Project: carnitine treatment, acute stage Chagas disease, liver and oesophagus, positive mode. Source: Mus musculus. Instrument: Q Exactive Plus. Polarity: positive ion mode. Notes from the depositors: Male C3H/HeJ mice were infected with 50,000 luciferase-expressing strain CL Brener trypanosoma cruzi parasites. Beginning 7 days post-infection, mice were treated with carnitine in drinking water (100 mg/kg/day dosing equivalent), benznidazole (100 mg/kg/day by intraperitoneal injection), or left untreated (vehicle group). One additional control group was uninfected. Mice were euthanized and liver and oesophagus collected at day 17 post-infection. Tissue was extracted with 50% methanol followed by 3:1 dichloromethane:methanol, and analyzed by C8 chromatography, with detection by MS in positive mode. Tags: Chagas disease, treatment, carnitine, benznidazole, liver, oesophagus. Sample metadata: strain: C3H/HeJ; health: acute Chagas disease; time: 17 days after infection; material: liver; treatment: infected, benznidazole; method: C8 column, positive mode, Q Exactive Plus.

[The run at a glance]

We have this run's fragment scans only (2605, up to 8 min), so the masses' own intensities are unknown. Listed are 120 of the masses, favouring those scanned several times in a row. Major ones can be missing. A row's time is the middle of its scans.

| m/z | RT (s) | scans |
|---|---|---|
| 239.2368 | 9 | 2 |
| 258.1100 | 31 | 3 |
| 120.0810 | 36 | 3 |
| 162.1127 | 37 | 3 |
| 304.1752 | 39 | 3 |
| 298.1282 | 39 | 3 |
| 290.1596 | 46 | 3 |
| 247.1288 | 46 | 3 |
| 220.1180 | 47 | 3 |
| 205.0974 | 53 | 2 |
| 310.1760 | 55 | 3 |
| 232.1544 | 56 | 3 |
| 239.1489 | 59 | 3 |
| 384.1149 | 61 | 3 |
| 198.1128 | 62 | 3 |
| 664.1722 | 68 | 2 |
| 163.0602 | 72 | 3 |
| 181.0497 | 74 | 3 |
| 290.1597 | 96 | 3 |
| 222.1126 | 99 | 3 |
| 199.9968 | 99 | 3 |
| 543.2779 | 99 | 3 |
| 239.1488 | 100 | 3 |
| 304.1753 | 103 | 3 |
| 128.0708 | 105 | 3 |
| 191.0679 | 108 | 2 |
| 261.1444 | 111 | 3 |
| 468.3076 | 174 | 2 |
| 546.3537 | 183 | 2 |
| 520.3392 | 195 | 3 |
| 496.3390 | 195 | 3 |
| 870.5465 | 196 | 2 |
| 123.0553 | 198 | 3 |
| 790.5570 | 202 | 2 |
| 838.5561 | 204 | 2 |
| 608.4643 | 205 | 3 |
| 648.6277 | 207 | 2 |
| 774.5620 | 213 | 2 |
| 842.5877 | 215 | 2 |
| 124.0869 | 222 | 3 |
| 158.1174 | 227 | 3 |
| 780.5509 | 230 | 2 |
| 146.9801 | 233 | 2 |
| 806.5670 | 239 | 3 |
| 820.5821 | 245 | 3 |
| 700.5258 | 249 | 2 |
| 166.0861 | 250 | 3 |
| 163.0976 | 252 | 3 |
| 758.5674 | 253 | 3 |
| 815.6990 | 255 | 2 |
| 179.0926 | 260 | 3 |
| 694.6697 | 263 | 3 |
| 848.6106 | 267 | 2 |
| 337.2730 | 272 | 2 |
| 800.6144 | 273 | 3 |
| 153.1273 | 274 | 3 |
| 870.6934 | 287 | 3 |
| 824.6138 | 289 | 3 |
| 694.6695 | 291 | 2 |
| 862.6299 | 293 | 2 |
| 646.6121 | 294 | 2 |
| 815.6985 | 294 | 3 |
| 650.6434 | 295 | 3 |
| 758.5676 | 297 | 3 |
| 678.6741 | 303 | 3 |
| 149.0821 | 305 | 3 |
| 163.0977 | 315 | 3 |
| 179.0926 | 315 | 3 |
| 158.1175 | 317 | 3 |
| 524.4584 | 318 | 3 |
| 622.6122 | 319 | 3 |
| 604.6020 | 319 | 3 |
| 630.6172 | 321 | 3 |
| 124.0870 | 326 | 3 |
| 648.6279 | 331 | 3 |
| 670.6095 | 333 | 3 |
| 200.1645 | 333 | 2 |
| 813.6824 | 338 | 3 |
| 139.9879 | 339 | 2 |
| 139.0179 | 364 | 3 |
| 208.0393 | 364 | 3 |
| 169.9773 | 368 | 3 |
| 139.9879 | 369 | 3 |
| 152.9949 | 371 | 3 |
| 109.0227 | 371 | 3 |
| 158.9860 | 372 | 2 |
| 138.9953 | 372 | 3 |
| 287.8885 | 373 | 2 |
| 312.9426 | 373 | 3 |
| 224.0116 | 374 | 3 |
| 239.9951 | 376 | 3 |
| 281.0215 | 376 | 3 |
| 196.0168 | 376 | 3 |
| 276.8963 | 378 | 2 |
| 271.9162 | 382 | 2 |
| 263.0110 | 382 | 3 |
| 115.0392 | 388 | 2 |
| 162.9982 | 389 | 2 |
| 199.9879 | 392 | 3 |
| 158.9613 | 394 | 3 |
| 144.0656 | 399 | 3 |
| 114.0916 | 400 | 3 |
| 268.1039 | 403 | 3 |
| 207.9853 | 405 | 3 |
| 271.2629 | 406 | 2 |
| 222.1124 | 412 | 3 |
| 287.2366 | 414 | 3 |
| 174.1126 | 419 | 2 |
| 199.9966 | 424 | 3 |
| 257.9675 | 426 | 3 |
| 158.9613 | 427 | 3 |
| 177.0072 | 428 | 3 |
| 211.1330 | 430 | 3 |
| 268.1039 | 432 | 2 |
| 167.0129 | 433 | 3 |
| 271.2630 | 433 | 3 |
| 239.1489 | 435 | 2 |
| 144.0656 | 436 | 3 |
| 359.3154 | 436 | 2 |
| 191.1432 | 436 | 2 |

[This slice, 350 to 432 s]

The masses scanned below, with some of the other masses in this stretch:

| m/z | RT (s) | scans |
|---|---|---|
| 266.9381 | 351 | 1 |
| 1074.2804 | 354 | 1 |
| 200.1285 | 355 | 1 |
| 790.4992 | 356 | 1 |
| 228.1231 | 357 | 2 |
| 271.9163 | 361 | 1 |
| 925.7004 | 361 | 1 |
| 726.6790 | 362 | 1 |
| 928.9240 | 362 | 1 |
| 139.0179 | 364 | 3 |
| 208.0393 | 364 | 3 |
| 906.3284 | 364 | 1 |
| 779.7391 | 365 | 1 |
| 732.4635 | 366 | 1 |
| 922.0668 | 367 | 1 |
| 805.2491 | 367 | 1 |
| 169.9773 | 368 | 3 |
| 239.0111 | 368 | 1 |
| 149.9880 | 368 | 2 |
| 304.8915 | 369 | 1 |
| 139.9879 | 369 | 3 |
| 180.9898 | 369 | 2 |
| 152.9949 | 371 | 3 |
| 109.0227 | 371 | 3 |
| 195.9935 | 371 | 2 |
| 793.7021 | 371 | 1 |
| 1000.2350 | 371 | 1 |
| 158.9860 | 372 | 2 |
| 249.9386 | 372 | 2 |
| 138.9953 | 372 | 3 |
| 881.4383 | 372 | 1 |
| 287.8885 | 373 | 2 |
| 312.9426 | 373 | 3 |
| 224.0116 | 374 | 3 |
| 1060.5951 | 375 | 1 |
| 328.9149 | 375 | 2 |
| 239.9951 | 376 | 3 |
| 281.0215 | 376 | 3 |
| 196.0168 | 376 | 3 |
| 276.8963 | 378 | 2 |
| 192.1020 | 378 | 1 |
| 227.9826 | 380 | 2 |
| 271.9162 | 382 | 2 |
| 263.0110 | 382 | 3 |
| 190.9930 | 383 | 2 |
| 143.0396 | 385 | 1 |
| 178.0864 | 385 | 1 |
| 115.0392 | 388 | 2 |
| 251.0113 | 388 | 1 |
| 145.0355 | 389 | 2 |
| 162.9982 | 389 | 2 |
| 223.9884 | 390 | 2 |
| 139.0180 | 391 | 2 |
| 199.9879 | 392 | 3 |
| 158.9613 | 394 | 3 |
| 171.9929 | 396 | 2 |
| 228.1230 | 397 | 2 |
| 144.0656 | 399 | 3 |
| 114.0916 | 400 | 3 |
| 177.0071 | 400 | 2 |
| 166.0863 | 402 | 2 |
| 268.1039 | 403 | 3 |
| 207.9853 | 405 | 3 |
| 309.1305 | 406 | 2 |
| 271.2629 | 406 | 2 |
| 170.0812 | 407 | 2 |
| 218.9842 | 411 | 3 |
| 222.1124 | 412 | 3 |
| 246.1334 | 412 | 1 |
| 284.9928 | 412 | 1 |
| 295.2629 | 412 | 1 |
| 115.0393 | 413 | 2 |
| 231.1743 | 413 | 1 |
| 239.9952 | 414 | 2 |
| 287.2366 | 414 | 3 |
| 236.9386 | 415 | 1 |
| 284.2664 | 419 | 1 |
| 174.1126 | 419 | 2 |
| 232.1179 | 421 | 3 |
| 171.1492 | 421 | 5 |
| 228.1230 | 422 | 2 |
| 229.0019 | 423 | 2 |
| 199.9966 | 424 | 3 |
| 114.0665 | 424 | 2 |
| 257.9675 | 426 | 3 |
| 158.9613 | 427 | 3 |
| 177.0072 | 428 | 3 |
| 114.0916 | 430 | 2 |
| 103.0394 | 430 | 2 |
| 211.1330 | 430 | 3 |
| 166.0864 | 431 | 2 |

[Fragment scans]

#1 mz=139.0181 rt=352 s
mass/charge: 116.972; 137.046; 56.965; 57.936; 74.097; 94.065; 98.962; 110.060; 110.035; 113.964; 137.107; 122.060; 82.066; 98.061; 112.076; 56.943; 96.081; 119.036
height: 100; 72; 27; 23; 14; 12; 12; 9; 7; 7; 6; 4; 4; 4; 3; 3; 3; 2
Likely inorganic or metal-containing ion. This scan alone may not settle the call. (p = 0.78)

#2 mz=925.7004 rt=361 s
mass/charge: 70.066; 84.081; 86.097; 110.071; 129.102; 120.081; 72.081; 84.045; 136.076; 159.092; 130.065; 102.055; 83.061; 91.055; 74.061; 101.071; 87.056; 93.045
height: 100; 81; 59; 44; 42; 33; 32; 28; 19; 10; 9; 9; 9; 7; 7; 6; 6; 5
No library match. No formula scored well. Fragments with one fitting formula: 159.092 C10H11N2+, 130.065 C9H8N+, 120.081 C8H10N+, 102.055 C4H8NO2+, 101.071 C4H9N2O+, 91.055 C7H7+, 87.056 C3H7N2O+, 86.097 C5H12N+, 84.081 C5H10N+, 84.045 C4H6NO+, 83.061 C4H7N2+, 74.061 C3H8NO+, 72.081 C4H10N+, 70.066 C4H8N+. Often a marker: 120.081 (phenylalanine immonium), 86.097 (leucine or isoleucine immonium), 84.081 (lysine or pipecolate immonium); isomers are possible.

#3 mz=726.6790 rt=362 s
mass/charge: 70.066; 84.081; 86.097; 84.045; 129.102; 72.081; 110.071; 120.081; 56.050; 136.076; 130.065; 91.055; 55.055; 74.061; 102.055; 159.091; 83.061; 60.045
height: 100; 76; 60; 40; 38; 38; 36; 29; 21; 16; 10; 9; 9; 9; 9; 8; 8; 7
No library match. Ranked ion formulas (unconfirmed): C48H88NO3+, score 0.14. Fragments with one fitting formula: 159.091 C10H11N2+, 130.065 C9H8N+, 120.081 C8H10N+, 110.071 C5H8N3+, 102.055 C4H8NO2+, 91.055 C7H7+, 86.097 C5H12N+, 84.081 C5H10N+, 84.045 C4H6NO+, 83.061 C4H7N2+, 74.061 C3H8NO+, 72.081 C4H10N+, 70.066 C4H8N+, 60.045 C2H6NO+, 56.050 C3H6N+, 55.055 C4H7+. Often a marker: 120.081 (phenylalanine immonium), 110.071 (histidine immonium), 86.097 (leucine or isoleucine immonium); isomers are possible.

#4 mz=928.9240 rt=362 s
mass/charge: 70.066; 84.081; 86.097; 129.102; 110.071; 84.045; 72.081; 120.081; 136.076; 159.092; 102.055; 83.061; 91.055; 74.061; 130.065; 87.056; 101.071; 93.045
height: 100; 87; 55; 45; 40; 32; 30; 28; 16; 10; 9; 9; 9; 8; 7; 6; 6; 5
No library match. No formula scored well. Fragments with one fitting formula: 159.092 C10H11N2+, 130.065 C9H8N+, 120.081 C8H10N+, 110.071 C5H8N3+, 102.055 C4H8NO2+, 101.071 C4H9N2O+, 93.045 C5H5N2+, 91.055 C7H7+, 87.056 C3H7N2O+, 86.097 C5H12N+, 84.081 C5H10N+, 84.045 C4H6NO+, 83.061 C4H7N2+, 74.061 C3H8NO+, 72.081 C4H10N+, 70.066 C4H8N+. Often a marker: 120.081 (phenylalanine immonium), 110.071 (histidine immonium), 86.097 (leucine or isoleucine immonium); isomers are possible.

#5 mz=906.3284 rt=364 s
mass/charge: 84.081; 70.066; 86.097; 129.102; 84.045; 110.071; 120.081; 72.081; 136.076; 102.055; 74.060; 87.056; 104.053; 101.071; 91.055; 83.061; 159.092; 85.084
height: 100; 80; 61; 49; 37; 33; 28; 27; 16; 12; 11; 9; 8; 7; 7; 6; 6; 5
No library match. No formula scored well. Fragments with one fitting formula: 159.092 C10H11N2+, 120.081 C8H10N+, 110.071 C5H8N3+, 102.055 C4H8NO2+, 101.071 C4H9N2O+, 91.055 C7H7+, 87.056 C3H7N2O+, 86.097 C5H12N+, 84.081 C5H10N+, 84.045 C4H6NO+, 83.061 C4H7N2+, 74.060 C3H8NO+, 72.081 C4H10N+, 70.066 C4H8N+. Often a marker: 120.081 (phenylalanine immonium), 110.071 (histidine immonium), 86.097 (leucine or isoleucine immonium); isomers are possible.

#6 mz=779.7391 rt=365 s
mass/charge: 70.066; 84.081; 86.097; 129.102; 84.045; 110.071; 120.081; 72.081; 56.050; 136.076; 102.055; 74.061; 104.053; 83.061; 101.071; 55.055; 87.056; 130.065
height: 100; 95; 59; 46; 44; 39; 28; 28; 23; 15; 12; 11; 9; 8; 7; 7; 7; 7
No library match. No formula scored well. Fragments with one fitting formula: 130.065 C9H8N+, 120.081 C8H10N+, 110.071 C5H8N3+, 102.055 C4H8NO2+, 101.071 C4H9N2O+, 87.056 C3H7N2O+, 86.097 C5H12N+, 84.081 C5H10N+, 84.045 C4H6NO+, 83.061 C4H7N2+, 74.061 C3H8NO+, 72.081 C4H10N+, 70.066 C4H8N+, 56.050 C3H6N+, 55.055 C4H7+. Often a marker: 120.081 (phenylalanine immonium), 110.071 (histidine immonium), 86.097 (leucine or isoleucine immonium); isomers are possible.

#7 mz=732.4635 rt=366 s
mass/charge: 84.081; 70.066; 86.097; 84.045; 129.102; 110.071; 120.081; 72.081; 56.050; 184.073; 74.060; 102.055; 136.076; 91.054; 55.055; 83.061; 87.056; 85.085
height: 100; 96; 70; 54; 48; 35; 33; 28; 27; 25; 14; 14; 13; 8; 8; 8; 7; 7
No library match. No formula scored well. Fragments with one fitting formula: 120.081 C8H10N+, 110.071 C5H8N3+, 102.055 C4H8NO2+, 91.054 C7H7+, 87.056 C3H7N2O+, 86.097 C5H12N+, 84.081 C5H10N+, 84.045 C4H6NO+, 83.061 C4H7N2+, 74.060 C3H8NO+, 72.081 C4H10N+, 70.066 C4H8N+, 56.050 C3H6N+, 55.055 C4H7+. Often a marker: 120.081 (phenylalanine immonium), 110.071 (histidine immonium), 84.081 (lysine or pipecolate immonium); isomers are possible.

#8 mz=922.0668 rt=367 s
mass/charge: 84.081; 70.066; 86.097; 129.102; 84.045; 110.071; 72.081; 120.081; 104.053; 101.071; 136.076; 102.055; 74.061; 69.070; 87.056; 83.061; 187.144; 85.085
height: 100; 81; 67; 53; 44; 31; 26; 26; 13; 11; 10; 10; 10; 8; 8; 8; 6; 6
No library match. No formula scored well. Fragments with one fitting formula: 120.081 C8H10N+, 110.071 C5H8N3+, 102.055 C4H8NO2+, 101.071 C4H9N2O+, 87.056 C3H7N2O+, 86.097 C5H12N+, 84.081 C5H10N+, 84.045 C4H6NO+, 83.061 C4H7N2+, 74.061 C3H8NO+, 72.081 C4H10N+, 70.066 C4H8N+, 69.070 C5H9+. Often a marker: 120.081 (phenylalanine immonium), 110.071 (histidine immonium), 86.097 (leucine or isoleucine immonium); isomers are possible.

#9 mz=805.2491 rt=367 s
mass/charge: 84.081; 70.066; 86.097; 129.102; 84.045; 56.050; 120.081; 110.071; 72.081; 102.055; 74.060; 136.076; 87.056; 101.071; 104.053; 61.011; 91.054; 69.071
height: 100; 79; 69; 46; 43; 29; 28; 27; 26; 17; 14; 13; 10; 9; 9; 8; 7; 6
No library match. No formula scored well. Fragments with one fitting formula: 120.081 C8H10N+, 110.071 C5H8N3+, 102.055 C4H8NO2+, 101.071 C4H9N2O+, 91.054 C7H7+, 87.056 C3H7N2O+, 86.097 C5H12N+, 84.081 C5H10N+, 84.045 C4H6NO+, 74.060 C3H8NO+, 72.081 C4H10N+, 70.066 C4H8N+, 69.071 C5H9+, 56.050 C3H6N+. Often a marker: 120.081 (phenylalanine immonium), 110.071 (histidine immonium), 84.081 (lysine or pipecolate immonium); isomers are possible.

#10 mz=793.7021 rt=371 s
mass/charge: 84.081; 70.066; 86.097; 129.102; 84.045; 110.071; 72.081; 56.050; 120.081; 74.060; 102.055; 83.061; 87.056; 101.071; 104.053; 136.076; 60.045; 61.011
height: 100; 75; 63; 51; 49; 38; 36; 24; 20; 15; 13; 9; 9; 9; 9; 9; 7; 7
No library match. No formula scored well. Fragments with one fitting formula: 136.076 C8H10NO+, 120.081 C8H10N+, 110.071 C5H8N3+, 102.055 C4H8NO2+, 101.071 C4H9N2O+, 87.056 C3H7N2O+, 86.097 C5H12N+, 84.081 C5H10N+, 84.045 C4H6NO+, 83.061 C4H7N2+, 74.060 C3H8NO+, 72.081 C4H10N+, 70.066 C4H8N+, 60.045 C2H6NO+, 56.050 C3H6N+. Often a marker: 120.081 (phenylalanine immonium), 110.071 (histidine immonium), 86.097 (leucine or isoleucine immonium); isomers are possible.

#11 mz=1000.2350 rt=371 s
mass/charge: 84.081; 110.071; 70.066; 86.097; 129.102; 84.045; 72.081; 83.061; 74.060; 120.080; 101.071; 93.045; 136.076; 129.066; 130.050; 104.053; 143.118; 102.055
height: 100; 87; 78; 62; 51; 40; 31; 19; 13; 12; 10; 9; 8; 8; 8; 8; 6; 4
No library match. No formula scored well. Fragments with one fitting formula: 130.050 C5H8NO3+, 129.066 C5H9N2O2+, 120.080 C8H10N+, 110.071 C5H8N3+, 101.071 C4H9N2O+, 93.045 C5H5N2+, 86.097 C5H12N+, 84.081 C5H10N+, 84.045 C4H6NO+, 83.061 C4H7N2+, 74.060 C3H8NO+, 72.081 C4H10N+, 70.066 C4H8N+. Often a marker: 110.071 (histidine immonium), 86.097 (leucine or isoleucine immonium), 84.081 (lysine or pipecolate immonium); isomers are possible.

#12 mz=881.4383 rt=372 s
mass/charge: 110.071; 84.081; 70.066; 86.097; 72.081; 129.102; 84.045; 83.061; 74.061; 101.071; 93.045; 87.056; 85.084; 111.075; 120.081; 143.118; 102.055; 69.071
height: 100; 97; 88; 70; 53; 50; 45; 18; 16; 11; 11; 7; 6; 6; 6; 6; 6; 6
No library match. No formula scored well. Fragments with one fitting formula: 120.081 C8H10N+, 110.071 C5H8N3+, 102.055 C4H8NO2+, 101.071 C4H9N2O+, 93.045 C5H5N2+, 87.056 C3H7N2O+, 86.097 C5H12N+, 84.081 C5H10N+, 84.045 C4H6NO+, 83.061 C4H7N2+, 74.061 C3H8NO+, 72.081 C4H10N+, 70.066 C4H8N+, 69.071 C5H9+. Often a marker: 110.071 (histidine immonium), 86.097 (leucine or isoleucine immonium), 84.081 (lysine or pipecolate immonium); isomers are possible.

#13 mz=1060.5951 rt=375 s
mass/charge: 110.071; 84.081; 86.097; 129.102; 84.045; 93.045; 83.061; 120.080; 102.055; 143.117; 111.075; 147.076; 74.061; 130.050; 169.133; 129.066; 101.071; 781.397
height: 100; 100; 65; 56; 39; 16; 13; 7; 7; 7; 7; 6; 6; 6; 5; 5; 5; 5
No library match. No formula scored well. Fragments with one fitting formula: 147.076 C5H11N2O3+, 130.050 C5H8NO3+, 129.066 C5H9N2O2+, 120.080 C8H10N+, 110.071 C5H8N3+, 102.055 C4H8NO2+, 93.045 C5H5N2+, 86.097 C5H12N+, 84.081 C5H10N+, 84.045 C4H6NO+, 83.061 C4H7N2+, 74.061 C3H8NO+. Often a marker: 110.071 (histidine immonium), 86.097 (leucine or isoleucine immonium), 84.081 (lysine or pipecolate immonium); isomers are possible.

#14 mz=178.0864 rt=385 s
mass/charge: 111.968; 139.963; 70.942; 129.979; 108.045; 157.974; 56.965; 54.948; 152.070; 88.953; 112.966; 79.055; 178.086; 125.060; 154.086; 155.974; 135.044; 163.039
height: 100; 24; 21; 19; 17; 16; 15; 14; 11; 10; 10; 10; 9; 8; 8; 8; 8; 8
Best ion formula, uncertain: C10H12NO2+. This scan alone may not settle the call. Some main peaks are unassigned, so the spectrum may be mixed.

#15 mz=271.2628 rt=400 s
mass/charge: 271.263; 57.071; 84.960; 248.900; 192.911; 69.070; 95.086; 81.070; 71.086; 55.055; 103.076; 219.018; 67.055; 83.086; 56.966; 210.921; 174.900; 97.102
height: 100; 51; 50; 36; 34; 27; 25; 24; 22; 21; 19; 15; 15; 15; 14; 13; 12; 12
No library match. No formula scored well. Fragments with one fitting formula: 97.102 C7H13+, 83.086 C6H11+, 71.086 C5H11+, 69.070 C5H9+, 67.055 C5H7+, 57.071 C4H9+, 55.055 C4H7+.

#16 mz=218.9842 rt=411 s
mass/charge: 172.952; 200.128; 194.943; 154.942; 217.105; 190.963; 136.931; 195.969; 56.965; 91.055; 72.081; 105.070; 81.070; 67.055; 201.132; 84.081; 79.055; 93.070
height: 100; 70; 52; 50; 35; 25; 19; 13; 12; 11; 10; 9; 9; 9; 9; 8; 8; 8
Likely inorganic or metal-containing ion. This scan alone may not settle the call. (p = 0.78)

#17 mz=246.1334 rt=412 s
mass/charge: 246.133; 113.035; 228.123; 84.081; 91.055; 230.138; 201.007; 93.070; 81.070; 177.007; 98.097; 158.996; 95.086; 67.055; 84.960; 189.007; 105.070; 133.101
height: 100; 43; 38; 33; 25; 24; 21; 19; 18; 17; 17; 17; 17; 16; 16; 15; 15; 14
Best ion formula, uncertain: C11H20NO5+. This ion alone may not settle the call. (p = 0.85).
Peak assignments: 67.055 C5H7+; 81.070 C6H9+; 84.081 C5H10N+; 91.055 C7H7+; 93.070 C7H9+; 95.086 C7H11+; 98.097 C6H12N+; 105.070 C8H9+; 133.101 C10H13+; 228.123 C11H18NO4+ (loss of H2O); 246.133 precursor

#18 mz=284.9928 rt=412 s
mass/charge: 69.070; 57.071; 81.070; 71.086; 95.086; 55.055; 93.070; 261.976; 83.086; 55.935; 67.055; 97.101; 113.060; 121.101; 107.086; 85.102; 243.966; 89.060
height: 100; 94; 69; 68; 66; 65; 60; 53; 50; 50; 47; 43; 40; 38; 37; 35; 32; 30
Probably not a sample metabolite as such: iron adduct ion, FeC9H11NO6+. This scan alone may not settle the call. (p = 0.77)

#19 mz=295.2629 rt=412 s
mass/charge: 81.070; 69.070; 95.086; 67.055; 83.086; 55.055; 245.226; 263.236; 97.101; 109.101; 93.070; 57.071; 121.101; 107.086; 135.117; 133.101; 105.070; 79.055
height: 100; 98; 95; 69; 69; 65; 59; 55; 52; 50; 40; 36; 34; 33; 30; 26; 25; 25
Tentatively the lipid FA 18:1;O methyl ester (C19H36O3, [M+H-H2O]+). (p = 0.66).
Peak assignments: 55.055 C4H7+; 57.071 C4H9+; 67.055 C5H7+; 69.070 C5H9+; 79.055 C6H7+; 81.070 C6H9+; 83.086 C6H11+; 93.070 C7H9+; 95.086 C7H11+; 97.101 C7H13+; 105.070 C8H9+; 107.086 C8H11+; 109.101 C8H13+; 121.101 C9H13+; 133.101 C10H13+; 135.117 C10H15+; 245.226 C18H29+; 263.236 C18H31O+ (loss of CH4O)

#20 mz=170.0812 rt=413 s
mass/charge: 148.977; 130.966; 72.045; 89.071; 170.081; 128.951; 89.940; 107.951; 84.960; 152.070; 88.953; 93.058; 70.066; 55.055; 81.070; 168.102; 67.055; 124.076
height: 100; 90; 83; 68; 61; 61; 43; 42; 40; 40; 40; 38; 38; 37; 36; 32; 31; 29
C8H12NO3+; most likely C8H11NO3 as [M+H]+. No structure assigned. This scan alone may not settle the call. (p = 0.70).
Peak assignments: 55.055 C4H7+; 67.055 C5H7+; 70.066 C4H8N+; 72.045 C3H6NO+ (loss of C5H6O2); 81.070 C6H9+ (loss of C2H3NO3); 93.058 C6H7N+•; 124.076 C7H10NO+ (loss of CH2O2); 152.070 C8H10NO2+ (loss of H2O); 170.081 precursor

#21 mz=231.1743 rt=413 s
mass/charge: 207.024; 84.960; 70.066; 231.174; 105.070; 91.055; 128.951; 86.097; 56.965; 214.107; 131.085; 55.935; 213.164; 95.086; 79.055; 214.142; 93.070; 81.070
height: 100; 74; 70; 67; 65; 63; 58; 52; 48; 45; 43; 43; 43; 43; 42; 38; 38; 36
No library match. No formula scored well. Mass differences fit H2O to 213.164. Fragments with one fitting formula: 131.085 C10H11+, 105.070 C8H9+, 95.086 C7H11+, 93.070 C7H9+, 91.055 C7H7+, 81.070 C6H9+, 79.055 C6H7+. Often a marker: 91.055 (benzyl or tropylium); isomers are possible.

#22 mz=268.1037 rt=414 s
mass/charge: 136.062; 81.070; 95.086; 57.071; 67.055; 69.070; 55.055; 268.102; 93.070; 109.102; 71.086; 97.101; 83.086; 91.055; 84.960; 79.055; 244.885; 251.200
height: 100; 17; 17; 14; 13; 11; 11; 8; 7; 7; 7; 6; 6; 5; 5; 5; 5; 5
[M+H]+ of C10H13N5O4; probably Adenosine, Nc1ncnc2c1ncn2C1OC(CO)C(O)C1O or a near isomer. (p = 0.83).
Possible structures for C10H13N5O4 [M+H]+ (probability): Adenosine, Nc1ncnc2c1ncn2C1OC(CO)C(O)C1O (0.48); none of these (0.52)
Peak assignments: 55.055 C4H7+; 57.071 C4H9+; 67.055 C5H7+; 69.070 C5H9+; 71.086 C5H11+; 79.055 C6H7+; 81.070 C6H9+; 83.086 C6H11+; 91.055 C7H7+; 93.070 C7H9+; 95.086 C7H11+; 97.101 C7H13+; 136.062 C5H6N5+; 268.102 precursor

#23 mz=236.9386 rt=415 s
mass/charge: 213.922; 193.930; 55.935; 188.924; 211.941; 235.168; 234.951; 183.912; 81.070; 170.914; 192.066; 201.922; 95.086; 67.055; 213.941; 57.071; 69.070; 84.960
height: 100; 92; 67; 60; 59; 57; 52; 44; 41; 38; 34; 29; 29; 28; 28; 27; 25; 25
Likely inorganic or metal-containing ion. (p = 0.80)

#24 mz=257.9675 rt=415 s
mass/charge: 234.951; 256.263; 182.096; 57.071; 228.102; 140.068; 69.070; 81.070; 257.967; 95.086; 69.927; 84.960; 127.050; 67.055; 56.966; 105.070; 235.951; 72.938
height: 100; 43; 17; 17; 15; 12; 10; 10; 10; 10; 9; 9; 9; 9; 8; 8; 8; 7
Likely inorganic or metal-containing ion. This scan alone may not settle the call. (p = 0.78)

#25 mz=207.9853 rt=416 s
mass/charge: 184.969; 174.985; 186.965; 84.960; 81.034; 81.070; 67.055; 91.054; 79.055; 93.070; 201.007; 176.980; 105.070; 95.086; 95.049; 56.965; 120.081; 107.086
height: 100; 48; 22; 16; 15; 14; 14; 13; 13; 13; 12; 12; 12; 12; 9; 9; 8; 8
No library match. No formula scored well.

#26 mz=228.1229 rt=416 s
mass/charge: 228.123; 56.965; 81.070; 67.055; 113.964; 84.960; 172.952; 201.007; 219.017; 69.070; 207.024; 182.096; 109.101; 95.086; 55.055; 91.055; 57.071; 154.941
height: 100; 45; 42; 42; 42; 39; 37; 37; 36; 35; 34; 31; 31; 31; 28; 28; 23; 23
Best ion formula, uncertain: C11H18NO4+. (p = 0.90).
Peak assignments: 55.055 C4H7+; 57.071 C4H9+; 67.055 C5H7+; 69.070 C5H9+; 81.070 C6H9+; 91.055 C7H7+; 95.086 C7H11+; 109.101 C8H13+; 228.123 precursor

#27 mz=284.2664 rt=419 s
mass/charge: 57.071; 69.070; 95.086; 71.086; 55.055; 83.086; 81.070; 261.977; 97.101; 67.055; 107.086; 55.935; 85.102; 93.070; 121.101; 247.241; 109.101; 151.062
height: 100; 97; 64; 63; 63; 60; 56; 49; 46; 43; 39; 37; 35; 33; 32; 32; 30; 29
Tentatively the lipid FA 18:1 (C18H34O2, [M+H]+). The selected precursor is its M+1 isotope peak. (p = 0.68)

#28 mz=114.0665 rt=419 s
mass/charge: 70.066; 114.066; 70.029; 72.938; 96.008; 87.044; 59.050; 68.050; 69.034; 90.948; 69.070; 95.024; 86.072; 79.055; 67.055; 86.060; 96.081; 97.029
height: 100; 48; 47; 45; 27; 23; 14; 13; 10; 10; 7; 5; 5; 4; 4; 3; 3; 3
Best ion formula, uncertain: C4H8N3O+.

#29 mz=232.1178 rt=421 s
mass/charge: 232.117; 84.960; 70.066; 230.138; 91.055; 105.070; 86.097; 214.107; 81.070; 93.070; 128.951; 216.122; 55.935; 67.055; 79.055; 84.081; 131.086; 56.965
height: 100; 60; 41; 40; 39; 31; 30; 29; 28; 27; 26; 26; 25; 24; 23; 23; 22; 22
Best ion formula, uncertain: C10H18NO5+. This ion alone may not settle the call. (p = 0.89).
Peak assignments: 67.055 C5H7+; 70.066 C4H8N+; 79.055 C6H7+; 81.070 C6H9+; 84.081 C5H10N+; 86.097 C5H12N+; 91.055 C7H7+; 93.070 C7H9+; 105.070 C8H9+; 214.107 C10H16NO4+ (loss of H2O); 232.117 precursor

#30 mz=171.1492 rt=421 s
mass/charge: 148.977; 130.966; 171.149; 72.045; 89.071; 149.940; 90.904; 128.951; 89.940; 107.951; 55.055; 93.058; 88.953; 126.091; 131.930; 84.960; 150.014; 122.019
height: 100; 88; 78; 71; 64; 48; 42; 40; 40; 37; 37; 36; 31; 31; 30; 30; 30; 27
Best ion formula, uncertain: C9H19N2O+. This scan alone may not settle the call.

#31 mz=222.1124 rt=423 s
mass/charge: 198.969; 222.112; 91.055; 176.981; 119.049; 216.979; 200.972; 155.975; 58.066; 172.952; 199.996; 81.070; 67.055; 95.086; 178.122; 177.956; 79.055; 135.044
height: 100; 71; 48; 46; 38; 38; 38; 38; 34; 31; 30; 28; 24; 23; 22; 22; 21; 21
Best ion formula, uncertain: C12H16NO3+. This spectrum alone may not be enough to confirm it.

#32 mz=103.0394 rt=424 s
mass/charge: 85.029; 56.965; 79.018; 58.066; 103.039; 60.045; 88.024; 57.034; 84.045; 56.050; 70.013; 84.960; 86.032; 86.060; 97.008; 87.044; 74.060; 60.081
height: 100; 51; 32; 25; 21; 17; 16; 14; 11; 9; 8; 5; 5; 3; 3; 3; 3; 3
C4H7O3+; most likely C4H6O3 as [M+H]+. No structure assigned.

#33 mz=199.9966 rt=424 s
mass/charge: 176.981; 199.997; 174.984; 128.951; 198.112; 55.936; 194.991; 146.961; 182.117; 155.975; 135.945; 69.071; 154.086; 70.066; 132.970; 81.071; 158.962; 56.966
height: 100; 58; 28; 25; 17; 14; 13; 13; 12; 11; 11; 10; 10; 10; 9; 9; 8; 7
Probably not a sample metabolite as such: iron adduct ion, FeC2H9N4O2Na+. (p = 0.93)

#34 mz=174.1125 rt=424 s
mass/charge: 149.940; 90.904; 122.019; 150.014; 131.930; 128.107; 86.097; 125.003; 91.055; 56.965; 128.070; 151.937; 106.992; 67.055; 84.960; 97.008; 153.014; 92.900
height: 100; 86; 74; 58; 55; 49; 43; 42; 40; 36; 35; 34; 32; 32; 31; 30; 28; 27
Best ion formula, uncertain: C8H16NO3+. This spectrum alone may not be enough to confirm it. Some main peaks are unassigned, so the spectrum may be mixed.

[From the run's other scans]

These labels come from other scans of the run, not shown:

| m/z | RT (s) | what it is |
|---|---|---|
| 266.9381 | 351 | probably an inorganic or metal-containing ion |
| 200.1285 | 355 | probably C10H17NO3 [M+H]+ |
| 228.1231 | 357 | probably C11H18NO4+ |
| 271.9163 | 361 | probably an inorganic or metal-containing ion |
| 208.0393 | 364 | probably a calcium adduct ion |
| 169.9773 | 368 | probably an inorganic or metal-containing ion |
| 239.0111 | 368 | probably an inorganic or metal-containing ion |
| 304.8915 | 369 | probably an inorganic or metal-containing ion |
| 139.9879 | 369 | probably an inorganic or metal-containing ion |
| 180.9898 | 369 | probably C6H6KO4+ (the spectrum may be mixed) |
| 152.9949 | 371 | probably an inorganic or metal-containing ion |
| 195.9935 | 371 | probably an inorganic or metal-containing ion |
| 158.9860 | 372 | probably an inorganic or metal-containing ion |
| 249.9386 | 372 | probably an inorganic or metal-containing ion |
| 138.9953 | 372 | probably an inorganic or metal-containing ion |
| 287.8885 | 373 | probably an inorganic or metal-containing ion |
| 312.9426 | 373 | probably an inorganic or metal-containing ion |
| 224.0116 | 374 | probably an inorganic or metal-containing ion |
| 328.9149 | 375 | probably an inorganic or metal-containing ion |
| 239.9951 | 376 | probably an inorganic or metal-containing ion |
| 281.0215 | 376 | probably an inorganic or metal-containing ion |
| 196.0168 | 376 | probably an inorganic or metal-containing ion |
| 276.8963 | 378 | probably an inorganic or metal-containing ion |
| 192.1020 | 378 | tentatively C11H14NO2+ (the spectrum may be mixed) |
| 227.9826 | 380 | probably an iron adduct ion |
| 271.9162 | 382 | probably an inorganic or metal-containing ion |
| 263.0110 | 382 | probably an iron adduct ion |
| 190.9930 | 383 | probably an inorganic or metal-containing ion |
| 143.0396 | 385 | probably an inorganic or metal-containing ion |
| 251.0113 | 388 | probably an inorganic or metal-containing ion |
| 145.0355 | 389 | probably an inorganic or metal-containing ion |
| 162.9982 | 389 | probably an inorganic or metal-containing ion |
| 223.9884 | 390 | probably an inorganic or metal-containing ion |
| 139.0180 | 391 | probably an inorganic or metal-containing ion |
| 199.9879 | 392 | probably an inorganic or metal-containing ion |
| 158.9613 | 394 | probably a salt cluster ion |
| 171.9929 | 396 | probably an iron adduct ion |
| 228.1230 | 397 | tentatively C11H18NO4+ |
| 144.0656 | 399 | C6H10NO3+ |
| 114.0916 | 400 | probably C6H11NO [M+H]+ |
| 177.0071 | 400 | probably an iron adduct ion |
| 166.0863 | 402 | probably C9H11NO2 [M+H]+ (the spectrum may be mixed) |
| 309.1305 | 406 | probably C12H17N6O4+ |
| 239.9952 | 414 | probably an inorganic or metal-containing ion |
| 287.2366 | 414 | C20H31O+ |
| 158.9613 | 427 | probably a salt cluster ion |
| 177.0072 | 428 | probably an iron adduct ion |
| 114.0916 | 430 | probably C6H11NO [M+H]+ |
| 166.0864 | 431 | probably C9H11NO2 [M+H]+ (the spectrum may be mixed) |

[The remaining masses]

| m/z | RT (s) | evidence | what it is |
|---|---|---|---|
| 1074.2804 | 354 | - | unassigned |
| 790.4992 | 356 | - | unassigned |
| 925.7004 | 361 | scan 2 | unassigned |
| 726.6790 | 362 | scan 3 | unassigned |
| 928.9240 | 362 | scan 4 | unassigned |
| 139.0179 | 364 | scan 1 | probably an inorganic or metal-containing ion |
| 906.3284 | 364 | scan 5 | unassigned |
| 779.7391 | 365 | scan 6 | unassigned |
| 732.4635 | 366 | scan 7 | unassigned |
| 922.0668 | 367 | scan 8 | unassigned |
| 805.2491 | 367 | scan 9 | unassigned |
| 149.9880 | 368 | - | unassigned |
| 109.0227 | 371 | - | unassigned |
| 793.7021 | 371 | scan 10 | unassigned |
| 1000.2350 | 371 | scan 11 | unassigned |
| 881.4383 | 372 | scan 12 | unassigned |
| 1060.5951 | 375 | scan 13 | unassigned |
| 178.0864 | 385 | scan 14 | tentatively C10H12NO2+ (the spectrum may be mixed) |
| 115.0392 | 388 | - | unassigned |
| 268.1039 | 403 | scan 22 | likely Adenosine or an isomer, C10H13N5O4 [M+H]+ |
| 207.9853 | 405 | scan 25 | unassigned |
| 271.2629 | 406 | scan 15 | unassigned |
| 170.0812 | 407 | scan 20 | probably C8H11NO3 [M+H]+ |
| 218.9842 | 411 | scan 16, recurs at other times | probably an inorganic or metal-containing ion (perhaps background, or a peak's tail) |
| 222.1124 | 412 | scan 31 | tentatively C12H16NO3+ |
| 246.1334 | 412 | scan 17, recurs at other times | tentatively C11H20NO5+ (perhaps background, or a peak's tail) |
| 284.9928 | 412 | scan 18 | probably an iron adduct ion |
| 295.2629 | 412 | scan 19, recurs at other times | tentatively FA 18:1;O methyl ester, C19H36O3 [M+H-H2O]+ (perhaps background, or a peak's tail) |
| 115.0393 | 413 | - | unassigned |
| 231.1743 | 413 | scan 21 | unassigned |
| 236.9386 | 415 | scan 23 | probably an inorganic or metal-containing ion |
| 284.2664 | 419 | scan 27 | perhaps an isotope peak of C18H35O2+ |
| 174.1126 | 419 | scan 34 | tentatively C8H16NO3+ (the spectrum may be mixed) |
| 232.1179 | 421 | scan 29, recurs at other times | tentatively C10H18NO5+ (perhaps background, or a peak's tail) |
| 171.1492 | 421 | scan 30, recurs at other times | tentatively C9H19N2O+ (perhaps background, or a peak's tail) |
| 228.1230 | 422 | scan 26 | tentatively C11H18NO4+ |
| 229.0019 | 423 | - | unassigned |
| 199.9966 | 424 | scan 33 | probably an iron adduct ion |
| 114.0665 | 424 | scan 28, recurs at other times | tentatively C4H8N3O+ (perhaps background, or a peak's tail) |
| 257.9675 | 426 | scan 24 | probably an inorganic or metal-containing ion |
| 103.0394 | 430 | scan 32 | probably C4H6O3 [M+H]+ |
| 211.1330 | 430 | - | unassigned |